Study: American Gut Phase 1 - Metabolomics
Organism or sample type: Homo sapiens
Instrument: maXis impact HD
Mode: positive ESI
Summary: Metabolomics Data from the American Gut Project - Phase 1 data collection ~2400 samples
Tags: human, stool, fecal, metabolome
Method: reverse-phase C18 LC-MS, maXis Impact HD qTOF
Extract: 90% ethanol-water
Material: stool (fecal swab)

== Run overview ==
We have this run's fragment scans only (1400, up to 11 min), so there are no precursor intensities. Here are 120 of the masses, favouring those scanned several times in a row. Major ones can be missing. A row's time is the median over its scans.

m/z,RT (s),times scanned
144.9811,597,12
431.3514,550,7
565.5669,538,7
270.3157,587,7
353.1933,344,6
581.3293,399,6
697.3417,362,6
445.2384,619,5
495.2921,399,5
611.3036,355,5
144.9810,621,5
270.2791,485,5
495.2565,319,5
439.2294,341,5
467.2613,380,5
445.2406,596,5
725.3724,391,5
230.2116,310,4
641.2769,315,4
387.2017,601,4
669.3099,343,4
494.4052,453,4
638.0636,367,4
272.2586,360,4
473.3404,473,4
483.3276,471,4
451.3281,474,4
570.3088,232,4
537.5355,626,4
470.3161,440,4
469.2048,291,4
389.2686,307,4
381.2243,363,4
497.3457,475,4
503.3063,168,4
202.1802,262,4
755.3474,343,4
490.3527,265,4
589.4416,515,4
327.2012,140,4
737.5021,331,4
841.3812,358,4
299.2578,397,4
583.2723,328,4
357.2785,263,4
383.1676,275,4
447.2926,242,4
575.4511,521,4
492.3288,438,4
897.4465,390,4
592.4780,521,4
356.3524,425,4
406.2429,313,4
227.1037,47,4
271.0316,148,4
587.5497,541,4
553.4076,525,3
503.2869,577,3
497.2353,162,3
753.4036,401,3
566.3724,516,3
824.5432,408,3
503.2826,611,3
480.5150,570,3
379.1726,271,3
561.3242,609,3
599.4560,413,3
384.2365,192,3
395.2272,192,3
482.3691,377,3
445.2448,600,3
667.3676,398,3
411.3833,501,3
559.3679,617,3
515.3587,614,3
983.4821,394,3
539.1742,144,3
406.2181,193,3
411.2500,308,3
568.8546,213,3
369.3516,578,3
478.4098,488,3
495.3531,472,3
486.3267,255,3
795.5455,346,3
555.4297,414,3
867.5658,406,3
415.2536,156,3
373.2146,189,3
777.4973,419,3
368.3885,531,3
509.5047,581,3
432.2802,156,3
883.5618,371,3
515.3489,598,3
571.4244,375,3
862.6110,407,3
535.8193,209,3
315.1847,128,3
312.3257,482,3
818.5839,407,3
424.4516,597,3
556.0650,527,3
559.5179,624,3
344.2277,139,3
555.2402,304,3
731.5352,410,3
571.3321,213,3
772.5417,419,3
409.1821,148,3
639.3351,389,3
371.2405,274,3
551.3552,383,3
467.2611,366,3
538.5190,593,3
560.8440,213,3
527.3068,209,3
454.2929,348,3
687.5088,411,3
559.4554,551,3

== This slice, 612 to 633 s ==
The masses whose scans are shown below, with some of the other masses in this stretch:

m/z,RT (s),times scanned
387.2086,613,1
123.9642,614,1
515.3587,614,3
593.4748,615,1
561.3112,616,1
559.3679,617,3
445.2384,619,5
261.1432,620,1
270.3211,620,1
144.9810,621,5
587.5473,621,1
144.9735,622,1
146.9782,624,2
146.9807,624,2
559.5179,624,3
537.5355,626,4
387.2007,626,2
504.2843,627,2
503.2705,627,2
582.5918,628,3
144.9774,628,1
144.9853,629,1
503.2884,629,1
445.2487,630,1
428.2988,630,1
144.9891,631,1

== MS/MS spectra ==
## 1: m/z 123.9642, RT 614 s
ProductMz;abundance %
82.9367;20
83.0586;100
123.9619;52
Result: Reads as inorganic or metal-containing ion. This scan alone may not settle the call.

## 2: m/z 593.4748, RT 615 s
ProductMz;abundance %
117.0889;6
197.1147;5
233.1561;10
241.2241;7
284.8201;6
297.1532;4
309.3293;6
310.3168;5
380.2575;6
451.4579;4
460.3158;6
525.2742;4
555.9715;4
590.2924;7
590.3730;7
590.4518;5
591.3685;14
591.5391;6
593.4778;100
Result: Ion formula probably C36H65O6+. This scan alone may not settle the call.

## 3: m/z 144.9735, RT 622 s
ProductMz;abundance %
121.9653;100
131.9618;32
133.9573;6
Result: Reads as inorganic or metal-containing ion.

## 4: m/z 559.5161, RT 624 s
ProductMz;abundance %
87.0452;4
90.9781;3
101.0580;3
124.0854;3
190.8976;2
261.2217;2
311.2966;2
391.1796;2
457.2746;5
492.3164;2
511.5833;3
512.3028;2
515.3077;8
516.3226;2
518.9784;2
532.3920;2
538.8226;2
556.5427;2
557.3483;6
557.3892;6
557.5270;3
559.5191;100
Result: Ion formula probably C34H68N2NaO2+. Another ion of the same compound would help confirm this.

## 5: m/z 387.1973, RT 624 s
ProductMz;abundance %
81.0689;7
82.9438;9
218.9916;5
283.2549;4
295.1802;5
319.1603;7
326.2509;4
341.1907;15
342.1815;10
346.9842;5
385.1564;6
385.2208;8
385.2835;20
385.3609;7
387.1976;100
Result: Losses from the precursor: CH2O2 to 341.1907. Low-mass fragments fit 81.0689 C6H9+. No confident formula. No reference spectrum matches.

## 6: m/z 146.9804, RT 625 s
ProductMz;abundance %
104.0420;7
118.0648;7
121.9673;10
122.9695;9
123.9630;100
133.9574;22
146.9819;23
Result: Reads as inorganic or metal-containing ion.

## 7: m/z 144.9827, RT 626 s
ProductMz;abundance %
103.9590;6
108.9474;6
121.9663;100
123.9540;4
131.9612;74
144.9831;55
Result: Reads as inorganic or metal-containing ion.

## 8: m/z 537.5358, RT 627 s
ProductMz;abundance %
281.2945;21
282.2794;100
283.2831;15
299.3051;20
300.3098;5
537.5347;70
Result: [M+H]+ of C34H68N2O2; a weak lead is N-[2-(hexadecanoylamino)ethyl]hexadecanamide, CCCCCCCCCCCCCCCC(=O)NCCNC(=O)CCCCCCCCCCCCCCC or something close to it. Class: Fatty Acyls.
Peak formulas, by exact mass:
- 281.2945 = C18H37N2+
- 282.2794 = C18H36NO+
- 299.3051 = C18H39N2O+
- 537.5347 = C34H69N2O2+ precursor

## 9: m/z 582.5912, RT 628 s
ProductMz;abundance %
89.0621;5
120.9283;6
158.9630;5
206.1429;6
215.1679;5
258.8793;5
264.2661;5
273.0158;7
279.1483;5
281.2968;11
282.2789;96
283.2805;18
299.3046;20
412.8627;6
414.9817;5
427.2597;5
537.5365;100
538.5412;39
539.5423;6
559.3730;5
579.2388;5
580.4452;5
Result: [M+NH4]+ of C36H72N2O2; a weak lead is N-[2-(hexadecanoylamino)ethyl]octadecanamide, CCCCCCCCCCCCCCCCCC(=O)NCCNC(=O)CCCCCCCCCCCCCCC or something close to it.
Peak formulas, by exact mass:
- 282.2789 = C18H36NO+
- 299.3046 = C18H39N2O+
- 537.5365 = C34H69N2O2+ loss of C2H7N

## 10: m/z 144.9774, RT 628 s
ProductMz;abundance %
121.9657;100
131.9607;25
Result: Reads as inorganic or metal-containing ion. This scan alone may not settle the call.

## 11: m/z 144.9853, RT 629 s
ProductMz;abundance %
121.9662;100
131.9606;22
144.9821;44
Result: Reads as inorganic or metal-containing ion. This scan alone may not settle the call.

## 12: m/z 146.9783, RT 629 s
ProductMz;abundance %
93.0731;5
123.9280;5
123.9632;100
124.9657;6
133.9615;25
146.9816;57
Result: Reads as inorganic or metal-containing ion.

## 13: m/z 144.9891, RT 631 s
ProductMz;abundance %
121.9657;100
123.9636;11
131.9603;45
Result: Reads as inorganic or metal-containing ion.

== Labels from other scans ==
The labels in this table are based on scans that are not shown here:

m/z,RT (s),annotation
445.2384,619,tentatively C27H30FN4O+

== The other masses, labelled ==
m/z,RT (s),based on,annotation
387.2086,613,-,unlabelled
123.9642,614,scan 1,probably an inorganic or metal-containing ion
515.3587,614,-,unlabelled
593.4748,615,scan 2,tentatively C36H65O6+
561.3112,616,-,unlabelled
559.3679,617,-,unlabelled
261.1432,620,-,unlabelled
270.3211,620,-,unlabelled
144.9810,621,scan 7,probably an inorganic or metal-containing ion
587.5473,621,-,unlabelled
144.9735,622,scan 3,probably an inorganic or metal-containing ion
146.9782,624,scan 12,probably an inorganic or metal-containing ion
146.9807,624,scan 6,probably an inorganic or metal-containing ion
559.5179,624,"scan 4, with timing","probably [M+Na]+ of the molecule that gives 537.5355 (tentatively N-[2-(hexadecanoylamino)ethyl]hexadecanamide or an isomer), usually a lab contaminant"
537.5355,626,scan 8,"tentatively N-[2-(hexadecanoylamino)ethyl]hexadecanamide or an isomer, C34H68N2O2 [M+H]+, usually a lab contaminant"
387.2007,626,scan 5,unlabelled
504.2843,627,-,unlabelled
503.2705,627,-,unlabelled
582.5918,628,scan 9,"tentatively N-[2-(hexadecanoylamino)ethyl]octadecanamide or an isomer, C36H72N2O2 [M+NH4]+, usually a lab contaminant"
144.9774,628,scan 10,probably an inorganic or metal-containing ion
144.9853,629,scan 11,probably an inorganic or metal-containing ion
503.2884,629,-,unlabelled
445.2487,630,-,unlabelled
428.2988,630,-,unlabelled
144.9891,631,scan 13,probably an inorganic or metal-containing ion

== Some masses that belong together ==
- At 626 s, 2 masses probably come from one molecule, tentatively N-[2-(hexadecanoylamino)ethyl]hexadecanamide or an isomer (C34H68N2O2), usually a lab contaminant: 537.5355 [M+H]+ and 559.5179 [M+Na]+.